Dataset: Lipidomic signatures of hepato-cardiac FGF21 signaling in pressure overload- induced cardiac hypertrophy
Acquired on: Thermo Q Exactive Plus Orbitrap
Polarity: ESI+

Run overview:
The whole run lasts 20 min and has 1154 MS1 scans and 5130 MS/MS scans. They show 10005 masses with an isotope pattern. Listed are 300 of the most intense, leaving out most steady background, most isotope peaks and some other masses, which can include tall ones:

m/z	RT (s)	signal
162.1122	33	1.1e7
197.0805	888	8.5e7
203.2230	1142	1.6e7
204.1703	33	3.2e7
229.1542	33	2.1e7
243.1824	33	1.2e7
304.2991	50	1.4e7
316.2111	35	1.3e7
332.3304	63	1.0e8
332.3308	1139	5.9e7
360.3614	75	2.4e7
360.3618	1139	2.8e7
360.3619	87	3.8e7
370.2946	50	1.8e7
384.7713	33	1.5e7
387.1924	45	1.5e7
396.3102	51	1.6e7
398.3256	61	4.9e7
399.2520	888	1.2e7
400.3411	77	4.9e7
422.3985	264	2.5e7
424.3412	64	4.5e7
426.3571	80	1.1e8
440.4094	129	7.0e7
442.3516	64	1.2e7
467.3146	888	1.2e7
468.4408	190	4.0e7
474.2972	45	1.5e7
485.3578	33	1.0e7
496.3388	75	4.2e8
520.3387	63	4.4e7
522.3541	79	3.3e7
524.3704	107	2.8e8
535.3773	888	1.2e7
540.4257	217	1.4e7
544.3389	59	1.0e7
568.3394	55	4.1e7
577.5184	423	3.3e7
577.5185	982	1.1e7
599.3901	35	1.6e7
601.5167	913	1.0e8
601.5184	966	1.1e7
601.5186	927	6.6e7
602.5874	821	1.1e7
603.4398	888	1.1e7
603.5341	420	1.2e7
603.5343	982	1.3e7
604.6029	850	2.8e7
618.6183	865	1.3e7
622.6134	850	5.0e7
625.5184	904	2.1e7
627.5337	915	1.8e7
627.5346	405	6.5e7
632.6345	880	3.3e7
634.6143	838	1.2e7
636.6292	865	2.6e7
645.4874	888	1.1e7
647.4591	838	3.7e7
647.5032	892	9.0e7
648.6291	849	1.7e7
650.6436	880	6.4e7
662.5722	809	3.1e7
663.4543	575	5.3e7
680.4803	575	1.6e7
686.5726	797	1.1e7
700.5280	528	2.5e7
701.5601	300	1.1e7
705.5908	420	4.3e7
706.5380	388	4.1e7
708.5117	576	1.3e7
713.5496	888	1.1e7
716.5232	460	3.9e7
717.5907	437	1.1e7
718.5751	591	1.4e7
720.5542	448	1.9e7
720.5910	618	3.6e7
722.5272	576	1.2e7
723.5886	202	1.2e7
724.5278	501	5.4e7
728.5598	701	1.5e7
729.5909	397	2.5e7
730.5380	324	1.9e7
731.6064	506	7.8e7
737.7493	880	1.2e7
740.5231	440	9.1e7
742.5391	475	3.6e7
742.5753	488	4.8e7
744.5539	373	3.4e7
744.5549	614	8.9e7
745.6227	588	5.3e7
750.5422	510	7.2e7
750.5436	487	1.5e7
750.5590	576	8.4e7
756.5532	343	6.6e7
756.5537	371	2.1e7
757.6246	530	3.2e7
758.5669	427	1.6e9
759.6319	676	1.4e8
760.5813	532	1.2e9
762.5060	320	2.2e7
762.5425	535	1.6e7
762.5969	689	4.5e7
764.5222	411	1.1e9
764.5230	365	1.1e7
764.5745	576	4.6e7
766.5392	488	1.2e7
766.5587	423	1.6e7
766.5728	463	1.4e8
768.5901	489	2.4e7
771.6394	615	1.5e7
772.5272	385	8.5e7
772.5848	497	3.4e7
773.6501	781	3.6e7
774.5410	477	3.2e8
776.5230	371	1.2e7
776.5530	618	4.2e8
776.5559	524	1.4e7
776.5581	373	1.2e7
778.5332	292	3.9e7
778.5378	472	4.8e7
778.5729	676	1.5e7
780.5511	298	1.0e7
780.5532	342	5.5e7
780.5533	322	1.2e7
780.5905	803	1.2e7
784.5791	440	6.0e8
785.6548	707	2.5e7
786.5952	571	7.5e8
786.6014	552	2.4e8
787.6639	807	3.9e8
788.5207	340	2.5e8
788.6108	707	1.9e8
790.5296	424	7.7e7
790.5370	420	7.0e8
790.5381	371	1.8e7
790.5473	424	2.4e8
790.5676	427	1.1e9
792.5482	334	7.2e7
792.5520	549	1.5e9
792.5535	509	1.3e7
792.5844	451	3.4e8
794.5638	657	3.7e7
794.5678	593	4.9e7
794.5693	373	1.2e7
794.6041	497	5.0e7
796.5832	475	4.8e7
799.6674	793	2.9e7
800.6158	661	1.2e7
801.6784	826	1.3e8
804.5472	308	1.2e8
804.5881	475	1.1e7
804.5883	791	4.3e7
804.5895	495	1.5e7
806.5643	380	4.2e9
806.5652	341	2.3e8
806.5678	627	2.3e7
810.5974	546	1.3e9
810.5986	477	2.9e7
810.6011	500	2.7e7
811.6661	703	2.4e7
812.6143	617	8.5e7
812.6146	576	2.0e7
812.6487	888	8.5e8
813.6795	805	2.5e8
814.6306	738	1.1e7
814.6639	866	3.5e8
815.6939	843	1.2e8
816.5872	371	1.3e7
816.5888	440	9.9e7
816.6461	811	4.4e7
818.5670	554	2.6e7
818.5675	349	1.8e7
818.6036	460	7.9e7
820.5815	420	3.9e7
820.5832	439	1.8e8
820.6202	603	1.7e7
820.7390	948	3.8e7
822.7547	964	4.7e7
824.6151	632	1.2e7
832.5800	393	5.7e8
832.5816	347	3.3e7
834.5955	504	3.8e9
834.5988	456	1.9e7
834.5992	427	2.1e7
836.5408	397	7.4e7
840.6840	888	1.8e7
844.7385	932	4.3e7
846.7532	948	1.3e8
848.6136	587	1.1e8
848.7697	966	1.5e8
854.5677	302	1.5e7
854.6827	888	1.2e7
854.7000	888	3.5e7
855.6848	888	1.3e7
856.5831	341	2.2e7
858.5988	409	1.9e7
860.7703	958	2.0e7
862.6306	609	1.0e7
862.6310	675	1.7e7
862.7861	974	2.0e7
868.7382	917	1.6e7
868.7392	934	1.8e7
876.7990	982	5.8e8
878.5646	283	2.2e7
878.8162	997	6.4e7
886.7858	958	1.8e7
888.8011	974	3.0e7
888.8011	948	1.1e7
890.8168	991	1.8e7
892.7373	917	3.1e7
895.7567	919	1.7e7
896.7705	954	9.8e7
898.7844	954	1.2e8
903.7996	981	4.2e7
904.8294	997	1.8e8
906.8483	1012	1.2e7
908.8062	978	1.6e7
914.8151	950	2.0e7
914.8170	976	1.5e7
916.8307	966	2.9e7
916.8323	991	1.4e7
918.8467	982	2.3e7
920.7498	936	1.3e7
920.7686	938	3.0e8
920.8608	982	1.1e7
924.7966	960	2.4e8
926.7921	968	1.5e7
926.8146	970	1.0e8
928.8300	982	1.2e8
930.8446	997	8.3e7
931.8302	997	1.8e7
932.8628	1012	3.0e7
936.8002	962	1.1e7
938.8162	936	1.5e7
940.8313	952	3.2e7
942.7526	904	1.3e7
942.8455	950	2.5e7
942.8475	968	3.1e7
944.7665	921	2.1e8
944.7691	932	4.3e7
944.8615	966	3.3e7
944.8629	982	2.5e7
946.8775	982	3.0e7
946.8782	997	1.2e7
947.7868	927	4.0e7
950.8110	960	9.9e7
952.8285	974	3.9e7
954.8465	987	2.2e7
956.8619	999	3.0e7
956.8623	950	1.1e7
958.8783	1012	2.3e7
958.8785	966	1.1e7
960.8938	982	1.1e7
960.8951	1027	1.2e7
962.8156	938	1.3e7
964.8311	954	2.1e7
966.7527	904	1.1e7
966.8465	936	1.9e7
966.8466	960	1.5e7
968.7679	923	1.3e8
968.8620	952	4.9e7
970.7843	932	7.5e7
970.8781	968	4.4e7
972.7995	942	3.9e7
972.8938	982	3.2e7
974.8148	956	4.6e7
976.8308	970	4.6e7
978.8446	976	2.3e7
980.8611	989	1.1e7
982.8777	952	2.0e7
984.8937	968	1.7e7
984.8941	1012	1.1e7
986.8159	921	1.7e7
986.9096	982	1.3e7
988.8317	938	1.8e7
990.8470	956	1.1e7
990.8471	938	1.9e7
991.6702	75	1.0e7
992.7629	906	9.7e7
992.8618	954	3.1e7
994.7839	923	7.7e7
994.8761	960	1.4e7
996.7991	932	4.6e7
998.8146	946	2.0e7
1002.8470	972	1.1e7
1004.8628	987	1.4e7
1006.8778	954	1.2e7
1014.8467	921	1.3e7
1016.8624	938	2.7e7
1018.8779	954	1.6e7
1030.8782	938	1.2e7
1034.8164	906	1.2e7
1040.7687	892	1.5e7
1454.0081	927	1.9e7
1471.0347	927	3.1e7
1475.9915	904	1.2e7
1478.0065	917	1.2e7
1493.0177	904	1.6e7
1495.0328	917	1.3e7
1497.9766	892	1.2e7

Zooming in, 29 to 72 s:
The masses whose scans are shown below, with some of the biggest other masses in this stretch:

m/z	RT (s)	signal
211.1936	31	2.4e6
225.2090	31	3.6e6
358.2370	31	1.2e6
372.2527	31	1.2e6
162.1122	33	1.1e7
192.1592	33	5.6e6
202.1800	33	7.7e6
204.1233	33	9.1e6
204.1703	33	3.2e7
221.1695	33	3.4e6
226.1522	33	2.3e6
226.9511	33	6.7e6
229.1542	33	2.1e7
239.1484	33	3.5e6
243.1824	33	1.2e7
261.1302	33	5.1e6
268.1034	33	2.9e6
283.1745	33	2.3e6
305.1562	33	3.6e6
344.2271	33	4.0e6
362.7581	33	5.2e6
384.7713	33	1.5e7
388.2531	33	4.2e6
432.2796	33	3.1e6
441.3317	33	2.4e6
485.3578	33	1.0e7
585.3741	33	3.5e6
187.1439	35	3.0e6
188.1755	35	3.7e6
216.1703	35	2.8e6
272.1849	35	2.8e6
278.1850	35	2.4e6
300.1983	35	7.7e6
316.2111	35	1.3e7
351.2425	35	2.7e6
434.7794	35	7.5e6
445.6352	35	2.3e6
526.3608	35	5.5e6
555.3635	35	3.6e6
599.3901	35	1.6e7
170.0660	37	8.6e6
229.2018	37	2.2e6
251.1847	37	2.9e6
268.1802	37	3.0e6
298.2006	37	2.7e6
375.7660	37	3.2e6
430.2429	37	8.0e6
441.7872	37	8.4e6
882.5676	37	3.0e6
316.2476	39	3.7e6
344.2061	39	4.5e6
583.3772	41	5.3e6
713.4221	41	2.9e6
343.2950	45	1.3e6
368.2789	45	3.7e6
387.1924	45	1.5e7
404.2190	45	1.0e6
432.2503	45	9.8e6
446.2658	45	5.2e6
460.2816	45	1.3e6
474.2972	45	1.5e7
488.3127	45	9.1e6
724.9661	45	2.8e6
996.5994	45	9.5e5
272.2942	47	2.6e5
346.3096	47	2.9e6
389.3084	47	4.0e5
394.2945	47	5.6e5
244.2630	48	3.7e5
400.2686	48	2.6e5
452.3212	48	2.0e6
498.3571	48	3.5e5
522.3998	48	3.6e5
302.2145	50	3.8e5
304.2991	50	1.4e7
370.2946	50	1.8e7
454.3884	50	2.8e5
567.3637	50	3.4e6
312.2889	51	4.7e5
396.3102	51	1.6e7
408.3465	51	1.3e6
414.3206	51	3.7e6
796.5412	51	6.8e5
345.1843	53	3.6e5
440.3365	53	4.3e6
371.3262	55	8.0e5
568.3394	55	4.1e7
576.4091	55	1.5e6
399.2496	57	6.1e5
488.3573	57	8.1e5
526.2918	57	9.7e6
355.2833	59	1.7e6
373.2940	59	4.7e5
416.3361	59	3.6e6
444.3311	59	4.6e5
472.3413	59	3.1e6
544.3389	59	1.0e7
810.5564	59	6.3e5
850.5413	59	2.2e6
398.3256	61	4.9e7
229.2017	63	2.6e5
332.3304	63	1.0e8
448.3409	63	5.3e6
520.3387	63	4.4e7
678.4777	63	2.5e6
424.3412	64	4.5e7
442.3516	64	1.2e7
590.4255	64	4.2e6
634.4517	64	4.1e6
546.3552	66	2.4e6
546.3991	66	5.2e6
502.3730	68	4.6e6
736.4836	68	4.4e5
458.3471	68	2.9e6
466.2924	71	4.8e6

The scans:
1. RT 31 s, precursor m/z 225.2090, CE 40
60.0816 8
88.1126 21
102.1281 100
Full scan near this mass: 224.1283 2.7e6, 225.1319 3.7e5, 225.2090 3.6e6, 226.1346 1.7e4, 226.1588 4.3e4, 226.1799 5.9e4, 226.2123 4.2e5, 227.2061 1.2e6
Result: Low-mass fragments fit 102.1281 C6H16N+, 88.1126 C5H14N+, 60.0816 C3H10N+. Formula: undetermined. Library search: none.

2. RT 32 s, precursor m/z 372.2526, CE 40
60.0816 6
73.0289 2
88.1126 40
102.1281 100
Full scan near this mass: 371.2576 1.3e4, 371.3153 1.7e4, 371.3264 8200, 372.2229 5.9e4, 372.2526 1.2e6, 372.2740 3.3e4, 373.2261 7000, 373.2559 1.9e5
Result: Level 4: C23H33NO3 | [M+H]+.
Fragment ions:
  102.1281 C6H16N+
  88.1126 C5H14N+
  60.0816 C3H10N+

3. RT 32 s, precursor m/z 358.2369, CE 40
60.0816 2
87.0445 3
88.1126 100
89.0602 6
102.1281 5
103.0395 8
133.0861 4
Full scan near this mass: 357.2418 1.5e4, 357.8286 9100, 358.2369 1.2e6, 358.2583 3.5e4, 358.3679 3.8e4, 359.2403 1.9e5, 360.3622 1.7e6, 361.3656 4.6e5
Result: Level 4: C22H31NO3 | [M+H]+.
Fragment ions:
  103.0395 C4H7O3+
  102.1281 C6H16N+
  88.1126 C5H14N+

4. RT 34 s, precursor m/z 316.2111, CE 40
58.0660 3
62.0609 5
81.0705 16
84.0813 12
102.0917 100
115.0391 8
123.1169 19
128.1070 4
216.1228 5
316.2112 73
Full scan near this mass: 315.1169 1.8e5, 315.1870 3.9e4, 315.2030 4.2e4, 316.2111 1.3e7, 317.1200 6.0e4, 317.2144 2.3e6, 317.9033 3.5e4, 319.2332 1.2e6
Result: Ion C16H30NO5+, likely [M+H]+ of C16H29NO5; structure open. Likely class: Fatty Acyls.
Possible structures for C16H29NO5 [M+H]+ (probability):
  0.11 COC(=O)CCC(=O)OCCN1C(C)(C)CC(O)CC1(C)C
  0.03 CC1(C)CC(OC(=O)CCCC(=O)O)CC(C)(C)N1CCO (in silico)
  0.03 COC(=O)CCC(=O)OC1CC(C)(C)N(CCO)C(C)(C)C1 (in silico)
  0.83 none of these
Fragment ions:
  316.2112 C16H30NO5+ precursor
  216.1228 C10H18NO4+ loss of C6H12O
  128.1070 C7H14NO+ loss of C9H16O4
  123.1169 C9H15+ loss of C7H15NO5
  115.0391 C5H7O3+
  102.0917 C5H12NO+
  84.0813 C5H10N+
  81.0705 C6H9+
  62.0609 C2H8NO+

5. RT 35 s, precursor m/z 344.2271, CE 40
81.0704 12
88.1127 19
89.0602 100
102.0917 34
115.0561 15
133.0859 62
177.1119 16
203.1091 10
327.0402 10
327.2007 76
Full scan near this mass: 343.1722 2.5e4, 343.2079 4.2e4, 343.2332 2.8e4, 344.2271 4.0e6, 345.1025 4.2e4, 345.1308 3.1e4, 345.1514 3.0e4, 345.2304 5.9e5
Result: The ion is C14H34NO8+. Likely class: Organooxygen compounds.
Fragment ions:
  327.2007 C14H31O8+ loss of NH3
  177.1119 C8H17O4+
  133.0859 C6H13O3+
  89.0602 C4H9O2+
  81.0704 C6H9+

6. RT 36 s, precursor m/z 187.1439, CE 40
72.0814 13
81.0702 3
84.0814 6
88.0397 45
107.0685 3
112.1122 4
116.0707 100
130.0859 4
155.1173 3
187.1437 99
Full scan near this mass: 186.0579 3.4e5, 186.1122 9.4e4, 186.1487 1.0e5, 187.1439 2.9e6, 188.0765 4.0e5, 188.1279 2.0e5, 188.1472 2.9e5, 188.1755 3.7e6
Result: The ion is C9H19N2O2+.
Fragment ions:
  187.1437 C9H19N2O2+ precursor
  116.0707 C5H10NO2+ loss of C4H9N
  112.1122 C7H14N+ loss of C2H5NO2
  88.0397 C3H6NO2+ loss of C6H13N
  84.0814 C5H10N+ loss of C4H9NO2
  72.0814 C4H10N+ loss of C5H9NO2

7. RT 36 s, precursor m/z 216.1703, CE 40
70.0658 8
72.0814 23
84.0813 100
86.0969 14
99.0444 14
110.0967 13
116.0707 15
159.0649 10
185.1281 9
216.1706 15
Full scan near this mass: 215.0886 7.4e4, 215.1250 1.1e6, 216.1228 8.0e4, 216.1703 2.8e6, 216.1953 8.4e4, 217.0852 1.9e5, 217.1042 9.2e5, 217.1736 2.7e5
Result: Ion C10H22N3O2+, likely [M+H]+ of C10H21N3O2; structure open.
Fragment ions:
  216.1706 C10H22N3O2+ precursor
  185.1281 C9H17N2O2+ loss of CH5N
  116.0707 C5H10NO2+ loss of C5H12N2
  110.0967 C7H12N+ loss of C3H10N2O2
  99.0444 C5H7O2+ loss of C5H15N3
  86.0969 C5H12N+ loss of C5H10N2O2
  84.0813 C5H10N+ loss of C5H12N2O2
  72.0814 C4H10N+ loss of C6H12N2O2
  70.0658 C4H8N+ loss of C6H14N2O2

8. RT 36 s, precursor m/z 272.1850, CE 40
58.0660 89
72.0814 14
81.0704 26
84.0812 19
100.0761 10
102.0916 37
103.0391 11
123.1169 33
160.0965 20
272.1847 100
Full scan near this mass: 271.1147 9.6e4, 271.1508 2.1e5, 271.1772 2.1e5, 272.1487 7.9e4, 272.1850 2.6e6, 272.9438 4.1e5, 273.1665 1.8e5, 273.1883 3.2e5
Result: The ion is C14H26NO4+.
Possible structures for C14H25NO4 [M+H]+ (probability):
  0.28 CC1(C)CC(OC(=O)CCCC(=O)O)CC(C)(C)N1
  0.14 COC(=O)CCC(=O)OC1CC(C)(C)NC(C)(C)C1
  0.05 CC(CC(=O)OC1CC(C)(C)NC(C)(C)C1)C(=O)O
  0.53 none of these
Fragment ions:
  272.1847 C14H26NO4+ precursor
  160.0965 C7H14NO3+ loss of C7H12O
  123.1169 C9H15+ loss of C5H11NO4
  103.0391 C4H7O3+ loss of C10H19NO
  102.0916 C5H12NO+ loss of C9H14O3
  100.0761 C5H10NO+ loss of C9H16O3
  84.0812 C5H10N+ loss of C9H16O4
  81.0704 C6H9+ loss of C8H17NO4
  72.0814 C4H10N+
  58.0660 C3H8N+

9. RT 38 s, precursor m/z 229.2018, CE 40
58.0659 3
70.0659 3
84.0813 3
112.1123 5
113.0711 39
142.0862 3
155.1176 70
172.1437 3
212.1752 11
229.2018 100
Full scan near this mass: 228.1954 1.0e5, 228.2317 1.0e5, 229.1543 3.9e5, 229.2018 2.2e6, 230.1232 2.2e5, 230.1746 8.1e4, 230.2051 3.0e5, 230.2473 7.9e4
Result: Ion C11H25N4O+, likely [M+H]+ of C11H24N4O; structure open.
Possible structures for C11H24N4O [M+H]+ (probability):
  0.15 NCCCNCCCCN1CCCNC1=O (in silico)
  0.03 N-(3-aminopropyl)-N'-(3-isocyanatopropyl)butane-1,4-diamine, NCCCNCCCCNCCCN=C=O
  0.82 none of these
Fragment ions:
  229.2018 C11H25N4O+ precursor
  212.1752 C11H22N3O+ loss of NH3
  155.1176 C8H15N2O+ loss of C3H10N2
  113.0711 C5H9N2O+ loss of C6H16N2
  112.1123 C7H14N+ loss of C4H11N3O
  58.0659 C3H8N+ loss of C8H17N3O

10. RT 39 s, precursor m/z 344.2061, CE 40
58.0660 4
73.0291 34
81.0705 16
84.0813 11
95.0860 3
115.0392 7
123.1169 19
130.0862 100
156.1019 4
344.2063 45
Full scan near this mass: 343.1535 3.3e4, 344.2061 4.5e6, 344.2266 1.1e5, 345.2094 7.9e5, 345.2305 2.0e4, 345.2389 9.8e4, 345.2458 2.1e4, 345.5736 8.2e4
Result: The ion is C17H30NO6+.
Fragment ions:
  344.2063 C17H30NO6+ precursor
  130.0862 C6H12NO2+
  123.1169 C9H15+
  115.0392 C5H7O3+
  84.0813 C5H10N+
  81.0705 C6H9+
  73.0291 C3H5O2+
  58.0660 C3H8N+

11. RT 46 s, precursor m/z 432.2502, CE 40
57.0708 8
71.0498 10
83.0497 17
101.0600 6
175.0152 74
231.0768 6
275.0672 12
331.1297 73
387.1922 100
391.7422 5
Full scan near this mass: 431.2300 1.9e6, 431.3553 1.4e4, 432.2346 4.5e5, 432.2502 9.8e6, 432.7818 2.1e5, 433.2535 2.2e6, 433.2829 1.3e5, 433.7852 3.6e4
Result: Probably CAR 16:3, C23H39NO4, as [M+K]+. Another ion of the same compound would help confirm this.
Fragment ions:
  387.1922 C21H32KO4+ loss of C2H7N
  331.1297 C17H24KO4+ loss of C6H15N
  275.0672 C13H16KO4+ loss of C10H23N
  175.0152 C8H8KO2+
  101.0600 C5H9O2+
  83.0497 C5H7O+
  71.0498 C4H7O+
  57.0708 C4H9+

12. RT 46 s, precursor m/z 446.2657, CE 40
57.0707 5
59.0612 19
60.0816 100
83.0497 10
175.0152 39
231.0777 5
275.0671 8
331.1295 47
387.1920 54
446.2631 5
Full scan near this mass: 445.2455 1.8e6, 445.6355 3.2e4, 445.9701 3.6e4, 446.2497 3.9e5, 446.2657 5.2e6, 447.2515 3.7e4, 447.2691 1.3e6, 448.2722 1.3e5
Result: Low-mass fragments fit 83.0497 C5H7O+, 60.0816 C3H10N+, 59.0612 C2H7N2+. Formula candidates: C24H36N3O5+ 0.10. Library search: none.

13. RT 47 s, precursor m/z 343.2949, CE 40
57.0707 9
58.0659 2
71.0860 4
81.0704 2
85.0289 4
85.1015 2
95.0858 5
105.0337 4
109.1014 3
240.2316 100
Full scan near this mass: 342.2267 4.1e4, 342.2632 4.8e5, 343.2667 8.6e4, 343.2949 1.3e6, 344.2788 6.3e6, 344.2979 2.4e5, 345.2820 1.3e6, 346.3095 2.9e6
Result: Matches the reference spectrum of Lauramidopropyl betaine. Formula C19H38N2O3, ion [M+H]+, structure CCCCCCCCCCCC(=O)NCCC[N+](C)(C)CC(=O)[O-]. The spectrum does not place double bonds or branches. Belongs to Carboxylic acids and derivatives.
Fragment ions:
  240.2316 C15H30NO+ loss of C4H9NO2
  109.1014 C8H13+
  95.0858 C7H11+
  85.1015 C6H13+
  81.0704 C6H9+
  71.0860 C5H11+
  58.0659 C3H8N+
  57.0707 C4H9+

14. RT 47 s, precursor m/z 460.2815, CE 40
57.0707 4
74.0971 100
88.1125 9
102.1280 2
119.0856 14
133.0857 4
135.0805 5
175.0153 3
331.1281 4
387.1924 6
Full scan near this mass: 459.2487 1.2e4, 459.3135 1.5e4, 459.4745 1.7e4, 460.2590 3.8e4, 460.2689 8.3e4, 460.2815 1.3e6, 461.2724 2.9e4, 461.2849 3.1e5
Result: A weak lead: CAR 18:3, C25H43NO4, [M+K]+. Another ion of the same compound would help confirm this.
Fragment ions:
  387.1924 C21H32KO4+ loss of C4H11N
  135.0805 C9H11O+
  119.0856 C9H11+
  88.1125 C5H14N+
  74.0971 C4H12N+

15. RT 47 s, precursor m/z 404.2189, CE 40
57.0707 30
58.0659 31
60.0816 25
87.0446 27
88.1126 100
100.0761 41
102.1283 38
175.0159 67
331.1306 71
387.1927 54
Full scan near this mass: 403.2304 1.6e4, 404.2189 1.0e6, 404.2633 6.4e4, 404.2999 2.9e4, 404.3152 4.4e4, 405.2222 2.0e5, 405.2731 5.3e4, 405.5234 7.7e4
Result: Best ion formula, uncertain: C21H30N3O5+. Another ion of the same compound would help confirm this.
Fragment ions:
  387.1927 C21H27N2O5+ loss of NH3
  331.1306 C17H19N2O5+ loss of C4H11N
  102.1283 C6H16N+
  100.0761 C5H10NO+
  88.1126 C5H14N+
  87.0446 C4H7O2+
  60.0816 C3H10N+
  58.0659 C3H8N+
  57.0707 C4H9+

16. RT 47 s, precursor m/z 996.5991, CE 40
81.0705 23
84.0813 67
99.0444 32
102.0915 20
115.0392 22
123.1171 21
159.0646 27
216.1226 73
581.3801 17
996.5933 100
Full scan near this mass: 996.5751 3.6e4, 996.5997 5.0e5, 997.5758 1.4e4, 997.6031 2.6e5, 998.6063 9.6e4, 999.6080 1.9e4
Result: Low-mass fragments fit 123.1171 C9H15+, 115.0392 C5H7O3+, 84.0813 C5H10N+, 81.0705 C6H9+. Formula: undetermined. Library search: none.

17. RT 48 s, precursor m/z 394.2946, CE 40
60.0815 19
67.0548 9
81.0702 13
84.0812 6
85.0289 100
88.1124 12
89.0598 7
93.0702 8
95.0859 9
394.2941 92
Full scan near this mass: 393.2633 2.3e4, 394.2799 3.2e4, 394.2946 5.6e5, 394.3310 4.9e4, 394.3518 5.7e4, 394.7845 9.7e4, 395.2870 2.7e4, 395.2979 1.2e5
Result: The ion is C23H40NO4+. Likely class: Fatty Acyls.
Fragment ions:
  394.2941 C23H40NO4+ precursor
  95.0859 C7H11+
  93.0702 C7H9+
  88.1124 C5H14N+
  85.0289 C4H5O2+
  84.0812 C5H10N+
  81.0702 C6H9+
  67.0548 C5H7+
  60.0815 C3H10N+

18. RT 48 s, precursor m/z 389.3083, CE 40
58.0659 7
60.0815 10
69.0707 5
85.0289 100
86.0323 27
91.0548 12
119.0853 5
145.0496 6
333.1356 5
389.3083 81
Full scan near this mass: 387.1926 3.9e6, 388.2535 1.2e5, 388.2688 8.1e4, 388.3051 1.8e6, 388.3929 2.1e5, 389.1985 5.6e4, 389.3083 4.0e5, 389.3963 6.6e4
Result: A weak lead: CAR 14:0;O, C21H41NO5, [M+H]+. What was isolated is the M+1 isotope of that ion.

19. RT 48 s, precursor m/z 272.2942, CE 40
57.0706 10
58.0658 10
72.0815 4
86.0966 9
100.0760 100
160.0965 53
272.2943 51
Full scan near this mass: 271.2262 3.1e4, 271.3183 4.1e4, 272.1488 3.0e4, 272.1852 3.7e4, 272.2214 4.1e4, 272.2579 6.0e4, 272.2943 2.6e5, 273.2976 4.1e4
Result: Best ion formula, uncertain: C17H38NO+.

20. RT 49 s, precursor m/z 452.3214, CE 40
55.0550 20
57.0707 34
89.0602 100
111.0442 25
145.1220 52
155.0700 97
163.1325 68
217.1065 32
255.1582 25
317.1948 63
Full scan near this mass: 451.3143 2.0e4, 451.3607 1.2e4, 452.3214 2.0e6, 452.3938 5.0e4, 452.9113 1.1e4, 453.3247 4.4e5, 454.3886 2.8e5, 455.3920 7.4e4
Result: Tentatively Bis[2-(2-butoxyethoxy)ethyl] hexandioate, CCCCOCCOCCOC(=O)CCCCC(=O)OCCOCCOCCCC (C22H42O8, [M+NH4]+).
Possible structures for C22H42O8 [M+NH4]+ (probability):
  0.70 Bis[2-(2-butoxyethoxy)ethyl] hexandioate, CCCCOCCOCCOC(=O)CCCCC(=O)OCCOCCOCCCC
  0.30 none of these
Fragment ions:
  217.1065 C10H17O5+
  163.1325 C8H19O3+
  155.0700 C8H11O3+
  145.1220 C8H17O2+
  111.0442 C6H7O2+
  89.0602 C4H9O2+
  57.0707 C4H9+
  55.0550 C4H7+

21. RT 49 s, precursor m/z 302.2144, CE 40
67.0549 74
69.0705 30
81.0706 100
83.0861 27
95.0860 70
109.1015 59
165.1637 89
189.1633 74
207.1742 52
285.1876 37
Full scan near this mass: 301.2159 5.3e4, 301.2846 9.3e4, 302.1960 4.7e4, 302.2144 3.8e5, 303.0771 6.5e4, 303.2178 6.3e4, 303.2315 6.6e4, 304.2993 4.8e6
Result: Best ion formula, uncertain: C16H32NO2S+.
Fragment ions:
  285.1876 C16H29O2S+ loss of NH3
  207.1742 C14H23O+
  189.1633 C14H21+
  165.1637 C12H21+ loss of C4H11NO2S
  109.1015 C8H13+ loss of C8H19NO2S
  95.0860 C7H11+
  83.0861 C6H11+
  81.0706 C6H9+
  69.0705 C5H9+
  67.0549 C5H7+

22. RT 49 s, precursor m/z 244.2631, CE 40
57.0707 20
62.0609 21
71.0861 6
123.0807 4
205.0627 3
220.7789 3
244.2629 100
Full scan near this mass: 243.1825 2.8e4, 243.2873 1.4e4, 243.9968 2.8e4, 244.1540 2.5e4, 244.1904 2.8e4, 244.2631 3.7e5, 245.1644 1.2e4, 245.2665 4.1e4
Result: The ion is C15H34NO+.
Fragment ions:
  244.2629 C15H34NO+ precursor
  71.0861 C5H11+ loss of C10H23NO
  62.0609 C2H8NO+ loss of C13H26
  57.0707 C4H9+ loss of C11H25NO

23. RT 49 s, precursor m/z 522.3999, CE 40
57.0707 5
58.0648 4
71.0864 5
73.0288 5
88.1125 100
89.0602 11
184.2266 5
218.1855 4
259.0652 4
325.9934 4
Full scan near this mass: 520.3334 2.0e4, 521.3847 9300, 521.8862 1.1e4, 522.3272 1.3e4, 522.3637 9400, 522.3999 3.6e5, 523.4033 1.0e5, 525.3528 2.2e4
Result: Formula candidates: C27H56NO8+ 0.80. If C27H56NO8+: assigned ions: 73.0288 C3H5O2+, 71.0864 C5H11+, 57.0707 C4H9+. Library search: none.

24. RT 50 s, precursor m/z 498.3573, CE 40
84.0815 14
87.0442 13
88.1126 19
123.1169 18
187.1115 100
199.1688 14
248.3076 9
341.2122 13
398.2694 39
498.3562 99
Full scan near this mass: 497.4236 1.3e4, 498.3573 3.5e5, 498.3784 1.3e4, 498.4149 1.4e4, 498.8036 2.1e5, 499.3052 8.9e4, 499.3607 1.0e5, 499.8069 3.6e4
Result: Formula candidates: C31H48NO4+ 0.88. If C31H48NO4+: peaks explained: 398.2694 C25H36NO3+, 341.2122 C22H29O3+, 199.1688 C12H23O2+, 187.1115 C13H15O+, 123.1169 C9H15+, 88.1126 C5H14N+, 87.0442 C4H7O2+, 84.0815 C5H10N+. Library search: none.

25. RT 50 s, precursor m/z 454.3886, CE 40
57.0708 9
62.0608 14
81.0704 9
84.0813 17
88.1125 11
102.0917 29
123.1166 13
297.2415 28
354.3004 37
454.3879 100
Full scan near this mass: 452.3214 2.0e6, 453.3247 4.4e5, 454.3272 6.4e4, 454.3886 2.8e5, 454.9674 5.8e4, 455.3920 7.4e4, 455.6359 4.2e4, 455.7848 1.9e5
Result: Low-mass fragments fit 123.1166 C9H15+, 88.1125 C5H14N+, 84.0813 C5H10N+, 81.0704 C6H9+, 62.0608 C2H8NO+, 57.0708 C4H9+. Formula: undetermined. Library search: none.

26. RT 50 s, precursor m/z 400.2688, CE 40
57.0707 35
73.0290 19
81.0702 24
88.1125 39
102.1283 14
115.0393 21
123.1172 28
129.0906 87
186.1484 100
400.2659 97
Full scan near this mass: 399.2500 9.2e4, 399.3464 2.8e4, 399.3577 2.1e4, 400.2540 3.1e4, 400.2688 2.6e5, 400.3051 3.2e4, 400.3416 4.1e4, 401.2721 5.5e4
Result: Formula candidates: C21H38NO6+ 0.90. If C21H38NO6+: fragments: 186.1484 C10H20NO2+, 129.0906 C7H13O2+, 123.1172 C9H15+, 115.0393 C5H7O3+, 102.1283 C6H16N+, 88.1125 C5H14N+, 81.0702 C6H9+, 73.0290 C3H5O2+, 57.0707 C4H9+. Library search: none.

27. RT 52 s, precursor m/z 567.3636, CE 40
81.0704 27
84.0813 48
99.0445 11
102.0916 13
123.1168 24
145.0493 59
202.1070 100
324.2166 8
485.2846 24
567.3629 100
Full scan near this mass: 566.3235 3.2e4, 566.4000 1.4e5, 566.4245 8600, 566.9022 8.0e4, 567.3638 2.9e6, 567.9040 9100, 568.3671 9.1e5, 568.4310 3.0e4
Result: Ion C30H51N2O8+, likely [M+H]+ of C30H50N2O8; structure open.
Fragment ions:
  567.3629 C30H51N2O8+ precursor
  485.2846 C24H41N2O8+ loss of C6H10
  324.2166 C18H30NO4+
  202.1070 C9H16NO4+
  145.0493 C6H9O4+
  123.1168 C9H15+
  102.0916 C5H12NO+
  99.0445 C5H7O2+
  84.0813 C5H10N+
  81.0704 C6H9+

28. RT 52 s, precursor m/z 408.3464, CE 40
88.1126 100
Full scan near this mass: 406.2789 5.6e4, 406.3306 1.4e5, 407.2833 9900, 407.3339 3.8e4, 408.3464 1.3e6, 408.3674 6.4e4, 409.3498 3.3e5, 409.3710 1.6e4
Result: Best ion formula, uncertain: C25H46NO3+. This scan alone may not settle the call.
Fragment ions:
  88.1126 C5H14N+

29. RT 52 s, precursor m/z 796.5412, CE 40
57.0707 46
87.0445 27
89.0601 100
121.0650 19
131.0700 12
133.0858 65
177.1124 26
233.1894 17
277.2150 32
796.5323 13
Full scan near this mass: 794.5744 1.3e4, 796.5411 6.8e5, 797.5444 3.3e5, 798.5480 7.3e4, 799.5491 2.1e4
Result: Ion C40H78NO14+, likely [M+NH4]+ of C40H74O14; structure open. Likely class: Benzene and substituted derivatives.
Possible structures for C40H74O14 [M+NH4]+ (probability):
  0.48 Triton X-100.13, CC(C)(C)CC(C)(C)c1ccc(OCCOCCOCCOCCOCCOCCOCCOCCOCCOCCOCCOCCOCCO)cc1
  0.15 CCCCCCCCc1ccc(OCCOCCOCCOCCOCCOCCOCCOCCOCCOCCOCCOCCOCCO)cc1
  0.37 none of these
Fragment ions:
  233.1894 C16H25O+
  177.1124 C8H17O4+
  133.0858 C6H13O3+
  131.0700 C6H11O3+
  121.0650 C8H9O+
  89.0601 C4H9O2+
  87.0445 C4H7O2+
  57.0707 C4H9+

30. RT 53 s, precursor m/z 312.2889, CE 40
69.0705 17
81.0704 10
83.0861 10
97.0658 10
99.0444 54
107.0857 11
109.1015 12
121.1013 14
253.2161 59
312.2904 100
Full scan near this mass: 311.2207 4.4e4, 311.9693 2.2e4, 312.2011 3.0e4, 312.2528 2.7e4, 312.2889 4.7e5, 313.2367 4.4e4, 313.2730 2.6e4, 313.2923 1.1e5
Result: Ion C19H38NO2+, likely [M]+ of C19H38NO2; structure open. Likely class: Organonitrogen compounds.
Fragment ions:
  312.2904 C19H38NO2+ precursor
  253.2161 C16H29O2+ loss of C3H9N
  121.1013 C9H13+
  109.1015 C8H13+
  107.0857 C8H11+
  99.0444 C5H7O2+
  97.0658 C6H9O+
  83.0861 C6H11+
  81.0704 C6H9+
  69.0705 C5H9+

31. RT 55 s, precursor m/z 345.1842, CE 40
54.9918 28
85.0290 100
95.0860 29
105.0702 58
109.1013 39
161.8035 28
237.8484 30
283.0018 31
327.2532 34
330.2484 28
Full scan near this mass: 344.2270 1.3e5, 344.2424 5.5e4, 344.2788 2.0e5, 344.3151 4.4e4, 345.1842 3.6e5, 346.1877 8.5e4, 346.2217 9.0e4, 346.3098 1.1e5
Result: Ion C24H25O2+, likely [M+H]+ of C24H24O2; structure open. This scan alone may not settle the call.
Fragment ions:
  109.1013 C8H13+
  105.0702 C8H9+
  95.0860 C7H11+
  85.0290 C4H5O2+

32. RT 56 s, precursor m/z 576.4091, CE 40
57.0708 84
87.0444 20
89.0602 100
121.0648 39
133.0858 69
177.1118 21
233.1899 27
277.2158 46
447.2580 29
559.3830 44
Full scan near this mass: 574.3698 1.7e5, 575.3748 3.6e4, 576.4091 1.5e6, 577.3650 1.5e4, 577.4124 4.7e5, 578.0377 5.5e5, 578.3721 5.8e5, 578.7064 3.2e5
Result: The ion is C30H58NO9+.
Fragment ions:
  559.3830 C30H55O9+ loss of NH3
  447.2580 C22H39O9+ loss of C8H19N
  277.2158 C18H29O2+
  233.1899 C16H25O+
  177.1118 C8H17O4+
  133.0858 C6H13O3+
  121.0648 C8H9O+
  89.0602 C4H9O2+
  87.0444 C4H7O2+
  57.0708 C4H9+

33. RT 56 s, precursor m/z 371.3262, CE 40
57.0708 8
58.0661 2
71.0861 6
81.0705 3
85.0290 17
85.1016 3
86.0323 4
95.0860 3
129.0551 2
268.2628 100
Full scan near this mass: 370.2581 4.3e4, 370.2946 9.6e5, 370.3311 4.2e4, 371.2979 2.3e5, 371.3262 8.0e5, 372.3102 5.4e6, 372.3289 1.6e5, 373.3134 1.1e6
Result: [M]+ of C21H43N2O3. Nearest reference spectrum Myristamidopropyl betaine, CCCCCCCCCCCCCC(=O)NCCC[N+](C)(C)CC(=O)O; the fit is partial, so an isomer is as likely. Branching and double-bond position are not determined by this spectrum.
Fragment ions:
  268.2628 C17H34NO+ loss of C4H9NO2
  95.0860 C7H11+
  85.1016 C6H13+
  81.0705 C6H9+
  71.0861 C5H11+
  57.0708 C4H9+

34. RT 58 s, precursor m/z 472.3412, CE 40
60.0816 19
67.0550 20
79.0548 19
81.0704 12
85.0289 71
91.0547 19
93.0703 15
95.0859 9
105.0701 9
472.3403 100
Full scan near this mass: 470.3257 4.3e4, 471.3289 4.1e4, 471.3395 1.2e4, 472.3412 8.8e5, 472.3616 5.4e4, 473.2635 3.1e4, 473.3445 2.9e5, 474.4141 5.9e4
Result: The ion is C29H46NO4+. Likely class: Fatty Acyls.
Fragment ions:
  472.3403 C29H46NO4+ precursor
  105.0701 C8H9+
  95.0859 C7H11+
  93.0703 C7H9+
  91.0547 C7H7+
  85.0289 C4H5O2+
  81.0704 C6H9+
  79.0548 C6H7+
  67.0550 C5H7+
  60.0816 C3H10N+

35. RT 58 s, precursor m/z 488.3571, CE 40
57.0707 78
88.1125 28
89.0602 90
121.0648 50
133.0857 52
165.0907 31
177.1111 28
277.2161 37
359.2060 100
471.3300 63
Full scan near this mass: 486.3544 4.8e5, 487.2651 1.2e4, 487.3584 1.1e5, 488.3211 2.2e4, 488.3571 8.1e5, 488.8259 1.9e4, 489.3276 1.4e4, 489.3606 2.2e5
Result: The ion is C26H50NO7+. Likely class: Benzene and substituted derivatives.
Fragment ions:
  359.2060 C18H31O7+ loss of C8H19N
  165.0907 C10H13O2+
  121.0648 C8H9O+
  57.0707 C4H9+

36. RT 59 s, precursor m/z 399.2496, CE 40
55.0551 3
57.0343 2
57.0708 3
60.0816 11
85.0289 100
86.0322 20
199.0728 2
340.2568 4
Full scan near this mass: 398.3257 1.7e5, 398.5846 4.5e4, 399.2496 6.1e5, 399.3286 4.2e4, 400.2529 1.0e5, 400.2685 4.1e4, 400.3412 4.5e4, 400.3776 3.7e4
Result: Likely Tri(butoxyethyl)phosphate, CCCCOCCOP(=O)(OCCOCCCC)OCCOCCCC (C18H39O7P, [M+H]+). Likely class: Organic phosphoric acids and derivatives. This scan alone may not settle the call.
Possible structures for C18H39O7P [M+H]+ (probability):
  0.88 Tri(butoxyethyl)phosphate, CCCCOCCOP(=O)(OCCOCCCC)OCCOCCCC
  0.12 none of these
Fragment ions:
  85.0289 C4H5O2+

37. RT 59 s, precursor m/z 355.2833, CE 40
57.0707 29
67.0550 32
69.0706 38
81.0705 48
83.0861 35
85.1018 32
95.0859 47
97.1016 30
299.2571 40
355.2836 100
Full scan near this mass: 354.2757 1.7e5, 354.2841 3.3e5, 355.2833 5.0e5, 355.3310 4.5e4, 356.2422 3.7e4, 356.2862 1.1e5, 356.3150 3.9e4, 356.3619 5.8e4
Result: The ion is C21H39O4+.
Fragment ions:
  355.2836 C21H39O4+ precursor
  97.1016 C7H13+
  95.0859 C7H11+
  85.1018 C6H13+
  83.0861 C6H11+
  81.0705 C6H9+
  69.0706 C5H9+
  67.0550 C5H7+
  57.0707 C4H9+

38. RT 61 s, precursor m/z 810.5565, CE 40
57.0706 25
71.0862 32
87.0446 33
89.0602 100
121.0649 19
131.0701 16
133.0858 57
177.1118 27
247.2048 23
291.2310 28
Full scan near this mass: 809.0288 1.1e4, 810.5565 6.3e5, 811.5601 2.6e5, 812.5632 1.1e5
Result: Ion C41H80NO14+, likely [M+NH4]+ of C41H76O14; structure open. Likely class: Phenol ethers.
Possible structures for C41H76O14 [M+NH4]+ (probability):
  0.46 CCCCCCCCCc1ccc(OCCOCCOCCOCCOCCOCCOCCOCCOCCOCCOCCOCCOCCO)cc1
  0.07 CCCCCCC(C)(C)c1ccc(OCCOCCOCCOCCOCCOCCOCCOCCOCCOCCOCCOCCOCCO)cc1
  0.05 CCC(C)CCC(CC)c1ccc(OCCOCCOCCOCCOCCOCCOCCOCCOCCOCCOCCOCCOCCO)cc1
  0.04 CCCCCC(C)(CC)c1ccc(OCCOCCOCCOCCOCCOCCOCCOCCOCCOCCOCCOCCOCCO)cc1
  0.38 none of these
Fragment ions:
  177.1118 C8H17O4+
  133.0858 C6H13O3+
  131.0701 C6H11O3+
  121.0649 C8H9O+
  89.0602 C4H9O2+
  87.0446 C4H7O2+
  71.0862 C5H11+
  57.0706 C4H9+

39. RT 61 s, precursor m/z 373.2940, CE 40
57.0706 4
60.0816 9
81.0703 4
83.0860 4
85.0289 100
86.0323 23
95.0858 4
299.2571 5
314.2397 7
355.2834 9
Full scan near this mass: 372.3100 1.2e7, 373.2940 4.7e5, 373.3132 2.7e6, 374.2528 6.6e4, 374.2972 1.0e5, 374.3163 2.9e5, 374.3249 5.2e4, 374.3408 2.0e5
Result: The ion is C21H41O5+. Another ion of the same compound would help confirm this.
Fragment ions:
  355.2834 C21H39O4+ loss of H2O
  95.0858 C7H11+
  85.0289 C4H5O2+
  57.0706 C4H9+

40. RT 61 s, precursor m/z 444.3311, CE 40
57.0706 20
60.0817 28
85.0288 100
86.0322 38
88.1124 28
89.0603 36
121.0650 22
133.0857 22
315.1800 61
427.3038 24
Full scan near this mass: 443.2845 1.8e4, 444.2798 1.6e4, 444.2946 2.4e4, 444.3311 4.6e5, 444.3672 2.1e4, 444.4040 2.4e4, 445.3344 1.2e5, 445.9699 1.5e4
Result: Lipid: CAR 17:1;O2 (C24H45NO6, [M+H]+). Only the carbons, unsaturation and extra oxygens of the chain are known.
Fragment ions:
  315.1800 C16H27O6+ loss of C8H19N
  121.0650 C8H9O+
  88.1124 C5H14N+
  85.0288 C4H5O2+
  60.0817 C3H10N+
  57.0706 C4H9+

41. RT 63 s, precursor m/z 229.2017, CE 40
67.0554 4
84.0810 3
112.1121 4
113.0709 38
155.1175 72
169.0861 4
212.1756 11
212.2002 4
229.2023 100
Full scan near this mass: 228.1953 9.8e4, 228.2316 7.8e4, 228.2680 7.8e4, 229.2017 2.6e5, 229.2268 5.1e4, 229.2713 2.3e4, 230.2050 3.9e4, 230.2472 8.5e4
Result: Ion C11H25N4O+, likely [M+H]+ of C11H24N4O; structure open.
Possible structures for C11H24N4O [M+H]+ (probability):
  0.15 NCCCNCCCCN1CCCNC1=O (in silico)
  0.03 N-(3-aminopropyl)-N'-(3-isocyanatopropyl)butane-1,4-diamine, NCCCNCCCCNCCCN=C=O
  0.82 none of these
Fragment ions:
  229.2023 C11H25N4O+ precursor
  212.1756 C11H22N3O+ loss of NH3
  155.1175 C8H15N2O+ loss of C3H10N2
  113.0709 C5H9N2O+ loss of C6H16N2
  112.1121 C7H14N+ loss of C4H11N3O
  84.0810 C5H10N+ loss of C6H15N3O

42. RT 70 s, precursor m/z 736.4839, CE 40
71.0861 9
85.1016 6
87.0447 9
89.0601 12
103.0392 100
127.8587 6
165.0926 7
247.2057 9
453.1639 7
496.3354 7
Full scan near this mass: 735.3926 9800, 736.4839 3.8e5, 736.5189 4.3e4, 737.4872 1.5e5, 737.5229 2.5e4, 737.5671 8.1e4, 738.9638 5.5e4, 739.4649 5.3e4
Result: Best ion formula, uncertain: C37H70NO13+.
Possible structures for C37H66O13 [M+NH4]+ (probability):
  0.06 CCCCCCCCCc1ccc(OCCOCCOCCOCCOCCOCCOCCOCCOCCOCCOCC(=O)O)cc1
  0.05 CCC(C)CCC(CC)c1ccc(OCCOCCOCCOCCOCCOCCOCCOCCOCCOCCOCC(=O)O)cc1
  0.03 CCCCCC(O)C=CC1C(O)CC(OC(=O)COCCOCCOCCOCCOCCOCCO)C1CC=CCCCC(=O)OC(C)C
  0.86 none of these
Fragment ions:
  453.1639 C18H29O13+
  247.2057 C17H27O+
  103.0392 C4H7O3+
  89.0601 C4H9O2+
  87.0447 C4H7O2+
  85.1016 C6H13+
  71.0861 C5H11+

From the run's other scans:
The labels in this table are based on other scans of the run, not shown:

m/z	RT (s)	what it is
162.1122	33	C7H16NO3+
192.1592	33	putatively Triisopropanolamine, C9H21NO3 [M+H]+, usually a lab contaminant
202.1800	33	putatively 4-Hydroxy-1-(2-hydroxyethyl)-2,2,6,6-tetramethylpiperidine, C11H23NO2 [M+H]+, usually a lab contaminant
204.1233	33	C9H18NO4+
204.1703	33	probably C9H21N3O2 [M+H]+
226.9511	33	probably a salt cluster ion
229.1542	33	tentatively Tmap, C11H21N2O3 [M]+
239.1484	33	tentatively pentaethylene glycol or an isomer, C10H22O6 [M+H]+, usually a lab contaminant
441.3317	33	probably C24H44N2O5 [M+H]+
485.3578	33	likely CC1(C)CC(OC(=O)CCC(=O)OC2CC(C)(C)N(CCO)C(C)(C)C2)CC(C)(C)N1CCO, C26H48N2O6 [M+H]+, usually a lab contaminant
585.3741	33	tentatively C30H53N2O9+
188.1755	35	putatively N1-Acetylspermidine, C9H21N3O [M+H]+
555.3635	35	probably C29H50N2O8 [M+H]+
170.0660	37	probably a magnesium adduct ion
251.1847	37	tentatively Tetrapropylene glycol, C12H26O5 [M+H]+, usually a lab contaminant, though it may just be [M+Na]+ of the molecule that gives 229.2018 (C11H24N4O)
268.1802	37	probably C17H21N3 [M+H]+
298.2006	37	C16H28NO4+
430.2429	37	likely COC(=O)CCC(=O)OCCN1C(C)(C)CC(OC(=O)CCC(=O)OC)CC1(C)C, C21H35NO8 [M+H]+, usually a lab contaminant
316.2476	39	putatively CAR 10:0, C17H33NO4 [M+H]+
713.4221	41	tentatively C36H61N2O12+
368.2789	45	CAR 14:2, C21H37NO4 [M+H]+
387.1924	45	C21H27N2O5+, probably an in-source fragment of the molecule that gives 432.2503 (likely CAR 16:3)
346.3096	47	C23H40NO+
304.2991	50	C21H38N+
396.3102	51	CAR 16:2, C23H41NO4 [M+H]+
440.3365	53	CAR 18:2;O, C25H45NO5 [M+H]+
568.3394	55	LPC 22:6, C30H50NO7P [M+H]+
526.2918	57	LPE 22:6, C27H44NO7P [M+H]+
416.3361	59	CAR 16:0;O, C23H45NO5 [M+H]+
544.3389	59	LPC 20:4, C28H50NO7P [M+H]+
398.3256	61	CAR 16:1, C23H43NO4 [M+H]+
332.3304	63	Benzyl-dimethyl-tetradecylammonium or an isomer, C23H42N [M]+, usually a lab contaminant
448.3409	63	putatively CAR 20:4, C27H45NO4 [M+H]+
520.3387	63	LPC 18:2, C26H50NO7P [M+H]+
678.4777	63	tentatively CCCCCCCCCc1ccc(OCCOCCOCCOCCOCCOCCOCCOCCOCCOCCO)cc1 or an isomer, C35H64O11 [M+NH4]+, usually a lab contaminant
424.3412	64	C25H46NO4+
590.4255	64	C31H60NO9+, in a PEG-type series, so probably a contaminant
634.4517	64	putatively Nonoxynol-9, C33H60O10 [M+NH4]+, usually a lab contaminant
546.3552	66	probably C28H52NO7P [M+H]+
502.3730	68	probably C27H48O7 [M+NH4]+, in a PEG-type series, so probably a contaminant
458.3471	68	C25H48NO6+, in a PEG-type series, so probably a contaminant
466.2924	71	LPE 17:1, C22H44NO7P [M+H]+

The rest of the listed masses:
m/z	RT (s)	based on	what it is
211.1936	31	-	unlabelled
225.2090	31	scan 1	unlabelled
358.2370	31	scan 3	probably C22H31NO3 [M+H]+
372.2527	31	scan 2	probably C23H33NO3 [M+H]+
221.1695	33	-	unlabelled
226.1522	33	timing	probably [M+Na]+ of the molecule that gives 204.1703 (C9H21N3O2)
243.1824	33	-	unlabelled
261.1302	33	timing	probably [M+Na]+ of the molecule that gives 239.1484 (tentatively pentaethylene glycol or an isomer), usually a lab contaminant
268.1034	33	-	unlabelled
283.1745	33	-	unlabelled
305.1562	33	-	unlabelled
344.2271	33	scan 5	C14H34NO8+, in a PEG-type series, so probably a contaminant
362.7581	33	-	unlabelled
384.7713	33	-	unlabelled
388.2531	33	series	likely an ethoxylated polymer, one of a series with steps of C2H4O
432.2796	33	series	likely an ethoxylated polymer, one of a series with steps of C2H4O
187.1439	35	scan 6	C9H19N2O2+
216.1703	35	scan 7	probably C10H21N3O2 [M+H]+
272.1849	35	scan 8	C14H26NO4+
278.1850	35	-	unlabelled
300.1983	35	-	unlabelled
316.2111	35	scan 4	probably C16H29NO5 [M+H]+
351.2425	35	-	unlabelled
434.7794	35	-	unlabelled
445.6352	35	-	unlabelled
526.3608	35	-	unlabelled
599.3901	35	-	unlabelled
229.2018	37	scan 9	probably C11H24N4O [M+H]+
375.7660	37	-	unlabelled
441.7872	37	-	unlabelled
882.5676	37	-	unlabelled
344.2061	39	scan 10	C17H30NO6+
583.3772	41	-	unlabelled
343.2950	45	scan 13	putatively Lauramidopropyl betaine or an isomer, C19H38N2O3 [M+H]+, usually a lab contaminant
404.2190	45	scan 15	tentatively C21H30N3O5+
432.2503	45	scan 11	likely CAR 16:3, C23H39NO4 [M+K]+
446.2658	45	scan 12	unlabelled
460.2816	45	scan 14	tentatively CAR 18:3, C25H43NO4 [M+K]+
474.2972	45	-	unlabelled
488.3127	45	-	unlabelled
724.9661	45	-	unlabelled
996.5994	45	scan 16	unlabelled
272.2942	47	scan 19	tentatively C17H38NO+
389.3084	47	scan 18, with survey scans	probably an isotope peak of 388.3051
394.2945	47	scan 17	C23H40NO4+
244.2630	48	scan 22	C15H34NO+
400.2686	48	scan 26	unlabelled
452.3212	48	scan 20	tentatively Bis[2-(2-butoxyethoxy)ethyl] hexandioate, C22H42O8 [M+NH4]+, usually a lab contaminant
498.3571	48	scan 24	unlabelled
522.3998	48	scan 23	unlabelled
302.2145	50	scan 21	tentatively C16H32NO2S+
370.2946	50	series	likely an ethoxylated polymer, one of a series with steps of C2H4O
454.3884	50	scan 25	unlabelled
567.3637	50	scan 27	probably C30H50N2O8 [M+H]+
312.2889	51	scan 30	probably C19H38NO2 [M]+
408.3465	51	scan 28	tentatively C25H46NO3+
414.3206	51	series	likely an ethoxylated polymer, one of a series with steps of C2H4O
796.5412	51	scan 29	probably C40H74O14 [M+NH4]+
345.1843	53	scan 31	probably C24H24O2 [M+H]+
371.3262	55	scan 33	tentatively Myristamidopropyl betaine or an isomer, C21H43N2O3 [M]+, usually a lab contaminant
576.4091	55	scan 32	C30H58NO9+, in a PEG-type series, so probably a contaminant
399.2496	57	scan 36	likely Tri(butoxyethyl)phosphate, C18H39O7P [M+H]+, usually a lab contaminant
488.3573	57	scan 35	C26H50NO7+
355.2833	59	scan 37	C21H39O4+
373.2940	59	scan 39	probably C21H41O5+
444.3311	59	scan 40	CAR 17:1;O2, C24H45NO6 [M+H]+
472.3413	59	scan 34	C29H46NO4+
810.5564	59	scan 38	probably C41H76O14 [M+NH4]+
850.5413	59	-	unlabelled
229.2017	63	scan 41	probably C11H24N4O [M+H]+
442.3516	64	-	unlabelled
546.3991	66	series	likely an ethoxylated polymer, one of a series with steps of C2H4O
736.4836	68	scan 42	tentatively C37H70NO13+

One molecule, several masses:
- At 33 s, 2 masses probably come from one molecule, tentatively pentaethylene glycol or an isomer (C10H22O6), usually a lab contaminant: 239.1484 [M+H]+ and 261.1302 [M+Na]+.
- At 33 s, 2 masses probably come from one molecule, C9H21N3O2: 204.1703 [M+H]+ and 226.1522 [M+Na]+.
- At 45 s, 2 masses probably come from one molecule, likely CAR 16:3 (C23H39NO4): 432.2503 [M+K]+ and 387.1924 fragment.